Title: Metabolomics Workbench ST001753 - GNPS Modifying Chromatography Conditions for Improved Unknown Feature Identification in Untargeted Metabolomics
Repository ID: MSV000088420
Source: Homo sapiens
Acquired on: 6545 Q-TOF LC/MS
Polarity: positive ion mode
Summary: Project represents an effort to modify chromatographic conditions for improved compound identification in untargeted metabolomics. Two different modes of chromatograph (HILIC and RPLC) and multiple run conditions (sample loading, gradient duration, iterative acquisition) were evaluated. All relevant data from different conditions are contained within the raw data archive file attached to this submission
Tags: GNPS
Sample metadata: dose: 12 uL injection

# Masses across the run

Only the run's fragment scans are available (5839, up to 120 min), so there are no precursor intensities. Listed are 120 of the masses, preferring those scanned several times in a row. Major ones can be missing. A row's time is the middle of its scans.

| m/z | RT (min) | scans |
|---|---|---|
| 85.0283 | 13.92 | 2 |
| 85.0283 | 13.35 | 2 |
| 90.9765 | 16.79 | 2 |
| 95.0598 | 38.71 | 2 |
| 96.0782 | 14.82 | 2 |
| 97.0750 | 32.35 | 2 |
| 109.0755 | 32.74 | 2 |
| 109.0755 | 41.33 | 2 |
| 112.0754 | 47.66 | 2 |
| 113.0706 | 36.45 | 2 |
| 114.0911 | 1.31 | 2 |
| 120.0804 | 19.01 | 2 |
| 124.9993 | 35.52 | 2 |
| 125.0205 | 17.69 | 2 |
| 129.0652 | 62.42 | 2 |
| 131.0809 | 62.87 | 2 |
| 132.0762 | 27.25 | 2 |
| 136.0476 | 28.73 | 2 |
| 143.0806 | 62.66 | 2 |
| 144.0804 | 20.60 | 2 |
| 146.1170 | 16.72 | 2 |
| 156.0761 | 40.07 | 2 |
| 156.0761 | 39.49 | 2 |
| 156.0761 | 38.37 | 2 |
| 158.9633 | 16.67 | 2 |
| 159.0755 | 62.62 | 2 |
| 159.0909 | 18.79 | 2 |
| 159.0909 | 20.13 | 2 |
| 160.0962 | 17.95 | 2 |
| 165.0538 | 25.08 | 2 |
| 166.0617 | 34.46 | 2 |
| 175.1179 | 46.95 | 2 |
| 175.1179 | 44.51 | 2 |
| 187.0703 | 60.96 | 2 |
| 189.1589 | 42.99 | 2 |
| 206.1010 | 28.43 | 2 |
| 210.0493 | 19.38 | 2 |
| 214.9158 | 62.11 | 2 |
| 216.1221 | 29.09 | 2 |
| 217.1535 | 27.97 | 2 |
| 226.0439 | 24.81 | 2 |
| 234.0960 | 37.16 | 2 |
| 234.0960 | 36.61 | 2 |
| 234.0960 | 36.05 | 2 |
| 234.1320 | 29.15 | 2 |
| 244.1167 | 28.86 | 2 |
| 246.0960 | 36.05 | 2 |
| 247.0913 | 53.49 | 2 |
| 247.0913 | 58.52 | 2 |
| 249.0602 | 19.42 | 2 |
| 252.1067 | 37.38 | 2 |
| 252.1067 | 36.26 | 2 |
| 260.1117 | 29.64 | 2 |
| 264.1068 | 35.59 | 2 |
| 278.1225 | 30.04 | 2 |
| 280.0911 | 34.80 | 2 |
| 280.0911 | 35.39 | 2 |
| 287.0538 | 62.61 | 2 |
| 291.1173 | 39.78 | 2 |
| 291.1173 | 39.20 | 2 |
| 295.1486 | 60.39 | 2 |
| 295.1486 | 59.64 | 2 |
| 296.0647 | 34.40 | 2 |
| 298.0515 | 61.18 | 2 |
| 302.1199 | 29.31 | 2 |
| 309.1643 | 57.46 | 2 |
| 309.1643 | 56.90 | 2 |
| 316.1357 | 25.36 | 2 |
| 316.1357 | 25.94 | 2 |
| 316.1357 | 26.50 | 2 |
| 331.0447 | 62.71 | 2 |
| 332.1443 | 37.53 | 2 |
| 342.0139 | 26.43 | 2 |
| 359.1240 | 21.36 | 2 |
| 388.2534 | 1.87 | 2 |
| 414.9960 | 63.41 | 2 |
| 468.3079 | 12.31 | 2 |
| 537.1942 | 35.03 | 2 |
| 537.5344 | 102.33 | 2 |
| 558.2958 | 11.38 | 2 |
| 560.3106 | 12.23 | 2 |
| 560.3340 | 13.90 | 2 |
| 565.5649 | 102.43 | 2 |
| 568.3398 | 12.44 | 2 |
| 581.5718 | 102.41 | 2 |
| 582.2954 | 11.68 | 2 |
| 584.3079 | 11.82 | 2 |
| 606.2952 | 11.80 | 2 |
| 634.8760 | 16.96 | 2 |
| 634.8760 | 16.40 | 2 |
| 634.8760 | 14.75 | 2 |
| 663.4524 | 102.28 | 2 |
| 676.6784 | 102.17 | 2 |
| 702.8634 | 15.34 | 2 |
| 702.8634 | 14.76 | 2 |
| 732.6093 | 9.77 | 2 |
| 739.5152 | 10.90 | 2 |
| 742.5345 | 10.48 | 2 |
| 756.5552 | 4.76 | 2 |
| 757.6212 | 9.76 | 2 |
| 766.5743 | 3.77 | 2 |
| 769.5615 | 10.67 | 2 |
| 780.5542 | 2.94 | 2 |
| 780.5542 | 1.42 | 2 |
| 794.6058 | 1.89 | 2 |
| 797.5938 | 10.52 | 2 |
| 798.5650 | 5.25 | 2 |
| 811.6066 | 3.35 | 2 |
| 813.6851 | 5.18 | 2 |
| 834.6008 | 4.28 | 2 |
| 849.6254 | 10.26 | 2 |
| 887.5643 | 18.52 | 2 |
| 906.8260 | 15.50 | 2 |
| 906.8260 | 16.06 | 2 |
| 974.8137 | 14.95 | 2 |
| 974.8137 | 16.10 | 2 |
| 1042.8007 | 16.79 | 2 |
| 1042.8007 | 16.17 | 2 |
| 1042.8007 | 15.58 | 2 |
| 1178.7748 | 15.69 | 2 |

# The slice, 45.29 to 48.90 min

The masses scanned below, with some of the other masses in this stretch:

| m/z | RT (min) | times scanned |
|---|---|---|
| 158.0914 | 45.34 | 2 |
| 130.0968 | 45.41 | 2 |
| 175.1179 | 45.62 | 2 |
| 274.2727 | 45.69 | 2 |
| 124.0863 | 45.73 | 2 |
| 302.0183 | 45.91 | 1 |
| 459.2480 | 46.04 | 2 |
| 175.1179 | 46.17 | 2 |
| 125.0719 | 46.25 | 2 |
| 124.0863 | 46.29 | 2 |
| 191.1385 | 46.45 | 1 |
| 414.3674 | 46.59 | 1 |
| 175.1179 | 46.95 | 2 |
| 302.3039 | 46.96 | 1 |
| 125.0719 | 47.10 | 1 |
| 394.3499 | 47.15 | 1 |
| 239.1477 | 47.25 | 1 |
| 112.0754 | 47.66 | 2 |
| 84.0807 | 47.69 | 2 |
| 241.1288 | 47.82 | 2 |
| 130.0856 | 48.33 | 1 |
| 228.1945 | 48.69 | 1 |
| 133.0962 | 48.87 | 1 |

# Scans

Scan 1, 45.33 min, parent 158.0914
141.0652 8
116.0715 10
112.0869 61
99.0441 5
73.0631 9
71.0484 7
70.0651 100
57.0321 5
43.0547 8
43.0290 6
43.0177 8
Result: Ion formula C6H12N3O2+; adduct and structure open. (p = 1.00).
Peak formulas, by exact mass: 141.0652 C6H9N2O2+ (loss of NH3); 116.0715 C5H10NO2+ (loss of CH2N2); 112.0869 C5H10N3+ (loss of CH2O2); 99.0441 C5H7O2+ (loss of CH5N3); 71.0484 C4H7O+ (loss of C2H5N3O); 70.0651 C4H8N+ (loss of C2H4N2O2); 43.0547 C3H7+; 43.0177 C2H3O+

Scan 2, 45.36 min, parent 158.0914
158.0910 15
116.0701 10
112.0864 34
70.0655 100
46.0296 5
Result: Ion C6H12N3O2+, likely [M+H]+ of C6H11N3O2; structure open. (p = 0.96). Class: Carboxylic acids and derivatives.
Chance of each structure for C6H11N3O2 [M+H]+: 0.30 2-amino-5-(cyanoamino)pentanoic acid, N#CNCCCC(N)C(=O)O; 0.23 NC1=NCCCC(C(=O)O)N1; 0.04 2-amino-2-(propyliminomethylimino)acetic acid, CCCN=CN=C(N)C(=O)O; 0.43 other
Peak formulas, by exact mass: 158.0910 C6H12N3O2+ precursor; 116.0701 C5H10NO2+ (loss of CH2N2); 112.0864 C5H10N3+ (loss of CH2O2); 70.0655 C4H8N+ (loss of C2H4N2O2); 46.0296 CH4NO+

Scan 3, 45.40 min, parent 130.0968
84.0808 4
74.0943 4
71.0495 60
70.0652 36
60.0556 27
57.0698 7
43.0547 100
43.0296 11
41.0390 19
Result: Ion C5H12N3O+, likely [M+H]+ of C5H11N3O; structure open. (p = 0.93).
Chance of each structure: 0.34 4-guanidinobutanal, N=C(N)NCCCC=O as [M+H]+; 0.11 1-(diaminomethylidene)pyrrolidin-1-ium-2-ol, NC(N)=[N+]1CCCC1O as [M+H]+; 0.55 other
Peak formulas, by exact mass: 71.0495 C4H7O+ (loss of CH5N3); 70.0652 C4H8N+ (loss of CH4N2O); 57.0698 C4H9+ (loss of CH3N3O); 43.0547 C3H7+ (loss of C2H5N3O); 41.0390 C3H5+ (loss of C2H7N3O)

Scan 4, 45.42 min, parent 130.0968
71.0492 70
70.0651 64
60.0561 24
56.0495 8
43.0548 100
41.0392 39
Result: Ion C5H12N3O+, likely [M+H]+ of C5H11N3O; structure open. (p = 0.93).
Chance of each structure: 0.34 4-guanidinobutanal, N=C(N)NCCCC=O as [M+H]+; 0.11 1-(diaminomethylidene)pyrrolidin-1-ium-2-ol, NC(N)=[N+]1CCCC1O as [M+H]+; 0.55 other
Peak formulas, by exact mass: 71.0492 C4H7O+ (loss of CH5N3); 70.0651 C4H8N+ (loss of CH4N2O); 56.0495 C3H6N+ (loss of C2H6N2O); 43.0548 C3H7+ (loss of C2H5N3O); 41.0392 C3H5+ (loss of C2H7N3O)

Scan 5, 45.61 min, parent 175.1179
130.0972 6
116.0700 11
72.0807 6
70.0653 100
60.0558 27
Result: [M+H]+ of Arginine (C6H14N4O2); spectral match. N=C(N)NCCCC(N)C(=O)O.
Peak formulas, by exact mass: 130.0972 C5H12N3O+ (loss of CH3NO); 116.0700 C5H10NO2+ (piece *CCCC(N)C(=O)O); 72.0807 C4H10N+; 70.0653 C4H8N+

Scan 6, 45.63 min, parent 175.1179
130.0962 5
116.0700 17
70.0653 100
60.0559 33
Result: Neutral formula C6H14N4O2 ([M+H]+); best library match Arginine, SMILES N=C(N)NCCCC(N)C(=O)O. Isomers are not excluded.
Peak formulas, by exact mass: 130.0962 C5H12N3O+ (loss of CH3NO); 116.0700 C5H10NO2+ (piece *CCCC(N)C(=O)O); 70.0653 C4H8N+

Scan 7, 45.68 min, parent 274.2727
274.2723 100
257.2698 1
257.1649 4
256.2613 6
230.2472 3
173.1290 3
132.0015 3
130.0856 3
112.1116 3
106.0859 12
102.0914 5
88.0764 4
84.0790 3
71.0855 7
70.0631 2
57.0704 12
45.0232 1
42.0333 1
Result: Ion formula C16H36NO2+; adduct and structure open. (p = 1.00).
Peak formulas, by exact mass: 274.2723 C16H36NO2+ precursor; 256.2613 C16H34NO+ (loss of H2O); 230.2472 C14H32NO+ (loss of C2H4O); 112.1116 C7H14N+; 106.0859 C4H12NO2+; 102.0914 C5H12NO+; 88.0764 C4H10NO+; 71.0855 C5H11+; 57.0704 C4H9+; 42.0333 C2H4N+

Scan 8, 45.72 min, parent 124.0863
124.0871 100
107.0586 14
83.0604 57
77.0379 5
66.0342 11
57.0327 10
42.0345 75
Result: Ion formula C6H10N3+; adduct and structure open. (p = 1.00).
Peak formulas, by exact mass: 124.0871 C6H10N3+ precursor; 83.0604 C4H7N2+ (loss of C2H3N); 66.0342 C4H4N+ (loss of C2H6N2); 42.0345 C2H4N+ (loss of C4H6N2)

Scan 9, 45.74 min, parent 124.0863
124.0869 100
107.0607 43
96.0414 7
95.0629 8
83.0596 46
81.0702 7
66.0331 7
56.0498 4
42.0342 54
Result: Ion formula C6H10N3+; adduct and structure open. (p = 1.00).
Peak formulas, by exact mass: 124.0869 C6H10N3+ precursor; 107.0607 C6H7N2+ (loss of NH3); 83.0596 C4H7N2+ (loss of C2H3N); 66.0331 C4H4N+ (loss of C2H6N2); 56.0498 C3H6N+ (loss of C3H4N2); 42.0342 C2H4N+ (loss of C4H6N2)

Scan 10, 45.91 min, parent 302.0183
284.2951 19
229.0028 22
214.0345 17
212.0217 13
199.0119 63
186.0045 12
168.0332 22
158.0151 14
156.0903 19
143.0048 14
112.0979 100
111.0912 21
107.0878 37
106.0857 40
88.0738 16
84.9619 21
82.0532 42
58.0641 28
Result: By mass alone: 58.0641 C3H8N+.

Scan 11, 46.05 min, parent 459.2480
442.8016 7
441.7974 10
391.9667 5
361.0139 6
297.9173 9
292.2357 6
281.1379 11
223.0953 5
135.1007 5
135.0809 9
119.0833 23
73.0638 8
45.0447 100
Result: By mass alone: 135.1007 C6H15O3+, 135.0809 C9H11O+.

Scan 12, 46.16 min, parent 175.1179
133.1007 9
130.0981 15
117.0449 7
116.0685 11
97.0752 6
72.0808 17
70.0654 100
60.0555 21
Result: Level 2: Arginine | C6H14N4O2 | [M+H]+ | N=C(N)NCCCC(N)C(=O)O Stereochemistry is not determined.
Peak formulas, by exact mass: 130.0981 C5H12N3O+ (loss of CH3NO); 72.0808 C4H10N+; 70.0654 C4H8N+

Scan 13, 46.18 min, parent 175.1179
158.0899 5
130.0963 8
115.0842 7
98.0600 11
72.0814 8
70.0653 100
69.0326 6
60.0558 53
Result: Arginine, C6H14N4O2, [M+H]+, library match (level 2). SMILES N=C(N)NCCCC(N)C(=O)O Stereochemistry is not determined.
Peak formulas, by exact mass: 130.0963 C5H12N3O+ (loss of CH3NO); 98.0600 C5H8NO+ (loss of CH7N3O); 72.0814 C4H10N+; 70.0653 C4H8N+

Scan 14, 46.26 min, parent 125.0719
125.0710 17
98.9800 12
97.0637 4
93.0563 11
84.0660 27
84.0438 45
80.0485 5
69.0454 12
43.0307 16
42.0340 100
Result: Ion formula C6H9N2O+; adduct and structure open. (p = 0.91).
Peak formulas, by exact mass: 125.0710 C6H9N2O+ precursor; 84.0438 C4H6NO+ (loss of C2H3N); 80.0485 C5H6N+ (loss of CH3NO); 69.0454 C3H5N2+ (loss of C3H4O); 42.0340 C2H4N+ (loss of C4H5NO)

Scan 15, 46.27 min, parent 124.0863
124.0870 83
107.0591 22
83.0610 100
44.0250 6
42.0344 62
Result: Ion formula C6H10N3+; adduct and structure open. (p = 1.00).
Peak formulas, by exact mass: 124.0870 C6H10N3+ precursor; 107.0591 C6H7N2+ (loss of NH3); 83.0610 C4H7N2+ (loss of C2H3N); 42.0344 C2H4N+ (loss of C4H6N2)

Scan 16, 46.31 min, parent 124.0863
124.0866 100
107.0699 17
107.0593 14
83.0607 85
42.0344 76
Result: Ion formula C6H10N3+; adduct and structure open. (p = 1.00).
Peak formulas, by exact mass: 124.0866 C6H10N3+ precursor; 107.0593 C6H7N2+ (loss of NH3); 83.0607 C4H7N2+ (loss of C2H3N); 42.0344 C2H4N+ (loss of C4H6N2)

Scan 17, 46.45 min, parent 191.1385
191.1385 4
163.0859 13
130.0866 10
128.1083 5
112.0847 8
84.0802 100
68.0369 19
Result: Ion formula probably C8H19N2O3+. (p = 0.81).
Peak formulas, by exact mass: 191.1385 C8H19N2O3+ precursor; 130.0866 C6H12NO2+ (loss of C2H7NO); 84.0802 C5H10N+

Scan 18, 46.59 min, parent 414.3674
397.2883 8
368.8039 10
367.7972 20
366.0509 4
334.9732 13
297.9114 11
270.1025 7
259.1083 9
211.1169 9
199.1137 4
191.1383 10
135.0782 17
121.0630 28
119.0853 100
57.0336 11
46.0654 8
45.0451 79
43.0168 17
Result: Tentative formulas, best first: C23H48N3O3+ 0.32. By mass alone: 119.0853 C9H11+, 57.0336 C3H5O+, 46.0654 C2H8N+, 43.0168 C2H3O+.

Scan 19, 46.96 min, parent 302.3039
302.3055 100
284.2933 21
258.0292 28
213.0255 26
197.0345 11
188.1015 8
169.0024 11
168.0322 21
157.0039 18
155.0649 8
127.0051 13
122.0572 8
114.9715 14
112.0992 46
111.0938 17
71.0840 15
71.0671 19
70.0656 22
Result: Ion formula probably C18H40NO2+. Much of the strong signal is not assigned to this ion.

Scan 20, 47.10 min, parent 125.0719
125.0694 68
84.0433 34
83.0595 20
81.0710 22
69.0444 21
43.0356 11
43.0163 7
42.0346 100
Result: By mass alone: 69.0444 C3H5N2+, 42.0346 C2H4N+.

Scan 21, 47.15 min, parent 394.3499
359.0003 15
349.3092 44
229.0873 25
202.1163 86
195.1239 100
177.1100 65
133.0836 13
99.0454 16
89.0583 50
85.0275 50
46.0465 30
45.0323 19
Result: Ion formula probably C21H48NO5+. This scan alone may not settle the call.

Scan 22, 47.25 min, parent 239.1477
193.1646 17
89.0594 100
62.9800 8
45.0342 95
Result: [M+H]+ of C10H22O6; best candidate, uncertain: pentaethylene glycol, OCCOCCOCCOCCOCCO. This scan alone may not settle the call. (p = 0.61).
Chance of each structure for C10H22O6 [M+H]+: 0.61 pentaethylene glycol, OCCOCCOCCOCCOCCO; 0.39 other
Peak formulas, by exact mass: 89.0594 C4H9O2+; 45.0342 C2H5O+

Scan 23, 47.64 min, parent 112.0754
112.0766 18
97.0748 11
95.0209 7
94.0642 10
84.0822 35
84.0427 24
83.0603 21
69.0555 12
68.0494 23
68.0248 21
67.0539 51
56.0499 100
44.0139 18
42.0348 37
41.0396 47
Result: Ion C6H10NO+, likely [M+H]+ of C6H9NO; structure open. (p = 0.93).
Chance of each structure for C6H9NO [M+H]+: 0.32 2,3,4,5-tetrahydropyridine-6-carbaldehyde, O=CC1=NCCCC1; 0.08 1,2,3,4-tetrahydropyridine-5-carbaldehyde, O=CC1=CNCCC1; 0.60 other
Peak formulas, by exact mass: 112.0766 C6H10NO+ precursor; 94.0642 C6H8N+ (loss of H2O); 68.0494 C4H6N+ (loss of C2H4O); 67.0539 C5H7+ (loss of CH3NO); 56.0499 C3H6N+ (loss of C3H4O); 44.0139 CH2NO+ (loss of C5H8); 42.0348 C2H4N+ (loss of C4H6O); 41.0396 C3H5+ (loss of C3H5NO)

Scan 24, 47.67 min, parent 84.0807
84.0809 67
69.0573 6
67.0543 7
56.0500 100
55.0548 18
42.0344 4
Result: Ion formula C5H10N+; adduct and structure open. (p = 1.00).
Peak formulas, by exact mass: 84.0809 C5H10N+ precursor; 67.0543 C5H7+ (loss of NH3); 56.0500 C3H6N+ (loss of C2H4); 55.0548 C4H7+ (loss of CH3N); 42.0344 C2H4N+ (loss of C3H6)

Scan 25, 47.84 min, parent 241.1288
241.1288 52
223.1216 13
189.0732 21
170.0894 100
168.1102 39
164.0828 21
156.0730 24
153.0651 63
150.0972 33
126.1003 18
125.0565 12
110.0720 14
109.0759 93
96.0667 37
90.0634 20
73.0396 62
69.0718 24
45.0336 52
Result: Ion formula C10H17N4O3+; adduct and structure open.

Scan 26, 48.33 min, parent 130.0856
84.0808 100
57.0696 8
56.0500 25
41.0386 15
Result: Ion C6H12NO2+, likely [M+H]+ of C6H11NO2; structure open. (p = 0.98). Class: Carboxylic acids and derivatives.
Chance of each structure for C6H11NO2 [M+H]+: 0.22 Pipecolic acid, O=C(O)C1CCCCN1; 0.04 2-iminohexanoic acid, CCCCC(=N)C(=O)O; 0.04 2-imino-3-methylpentanoic acid, CCC(C)C(=N)C(=O)O; 0.70 other
Peak formulas, by exact mass: 84.0808 C5H10N+ (loss of CH2O2); 57.0696 C4H9+ (loss of C2H3NO2); 56.0500 C3H6N+ (loss of C3H6O2); 41.0386 C3H5+ (loss of C3H7NO2)

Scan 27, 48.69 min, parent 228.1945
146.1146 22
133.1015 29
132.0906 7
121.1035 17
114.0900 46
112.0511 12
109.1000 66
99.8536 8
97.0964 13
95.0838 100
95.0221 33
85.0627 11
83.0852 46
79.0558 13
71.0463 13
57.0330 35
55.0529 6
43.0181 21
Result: Ion formula probably C13H26NO2+. (p = 0.90).
Peak formulas, by exact mass: 133.1015 C10H13+; 114.0900 C6H12NO+; 109.1000 C8H13+; 83.0852 C6H11+; 57.0330 C3H5O+; 43.0181 C2H3O+

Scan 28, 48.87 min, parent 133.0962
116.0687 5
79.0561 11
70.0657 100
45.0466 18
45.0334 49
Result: Ion C5H13N2O2+, likely [M+H]+ of C5H12N2O2; structure open. (p = 0.85).
Chance of each structure for C5H12N2O2 [M+H]+: 0.22 Ornithine, NCCCC(N)C(=O)O; 0.12 2-(1-aminoethylamino)propanoic acid, CC(N)NC(C)C(=O)O; 0.03 2-(2-aminoethylamino)propanoic acid, CC(NCCN)C(=O)O; 0.63 other
Peak formulas, by exact mass: 70.0657 C4H8N+ (loss of CH5NO2); 45.0334 C2H5O+ (loss of C3H8N2O)

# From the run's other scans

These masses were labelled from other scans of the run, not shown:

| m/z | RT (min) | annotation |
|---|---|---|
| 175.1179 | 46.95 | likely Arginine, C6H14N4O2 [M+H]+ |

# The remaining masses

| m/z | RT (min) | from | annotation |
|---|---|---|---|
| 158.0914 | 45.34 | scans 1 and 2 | probably C6H11N3O2 [M+H]+ |
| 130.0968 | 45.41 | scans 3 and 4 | probably C5H11N3O [M+H]+ |
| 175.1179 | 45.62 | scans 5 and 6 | putatively Arginine, C6H14N4O2 [M+H]+ |
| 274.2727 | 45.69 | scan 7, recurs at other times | C16H36NO2+ (perhaps background, or a peak's tail) |
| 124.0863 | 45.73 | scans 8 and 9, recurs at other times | C6H10N3+ (perhaps background, or a peak's tail) |
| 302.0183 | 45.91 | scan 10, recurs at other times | not assigned (perhaps background, or a peak's tail) |
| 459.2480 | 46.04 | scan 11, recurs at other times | not assigned (perhaps background, or a peak's tail) |
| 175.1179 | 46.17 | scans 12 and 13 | putatively Arginine, C6H14N4O2 [M+H]+ |
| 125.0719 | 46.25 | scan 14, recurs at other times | C6H9N2O+ (perhaps background, or a peak's tail) |
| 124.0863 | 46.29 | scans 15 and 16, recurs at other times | C6H10N3+ (perhaps background, or a peak's tail) |
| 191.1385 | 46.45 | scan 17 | tentatively C8H19N2O3+ |
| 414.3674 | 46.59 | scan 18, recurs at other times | not assigned (perhaps background, or a peak's tail) |
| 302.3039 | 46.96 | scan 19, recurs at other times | tentatively C18H40NO2+ (the spectrum may be mixed) (perhaps background, or a peak's tail) |
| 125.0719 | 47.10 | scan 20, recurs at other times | not assigned (perhaps background, or a peak's tail) |
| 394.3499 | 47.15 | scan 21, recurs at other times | tentatively C21H48NO5+ (perhaps background, or a peak's tail) |
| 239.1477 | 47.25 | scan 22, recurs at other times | tentatively pentaethylene glycol, C10H22O6 [M+H]+, usually a lab contaminant (perhaps background, or a peak's tail) |
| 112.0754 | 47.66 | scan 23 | probably C6H9NO [M+H]+ |
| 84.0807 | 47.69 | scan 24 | C5H10N+ |
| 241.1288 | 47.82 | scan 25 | probably C10H17N4O3+ |
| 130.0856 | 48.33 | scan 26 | probably C6H11NO2 [M+H]+ |
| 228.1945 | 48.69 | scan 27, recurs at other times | tentatively C13H26NO2+ (perhaps background, or a peak's tail) |
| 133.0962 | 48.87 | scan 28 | probably C5H12N2O2 [M+H]+ |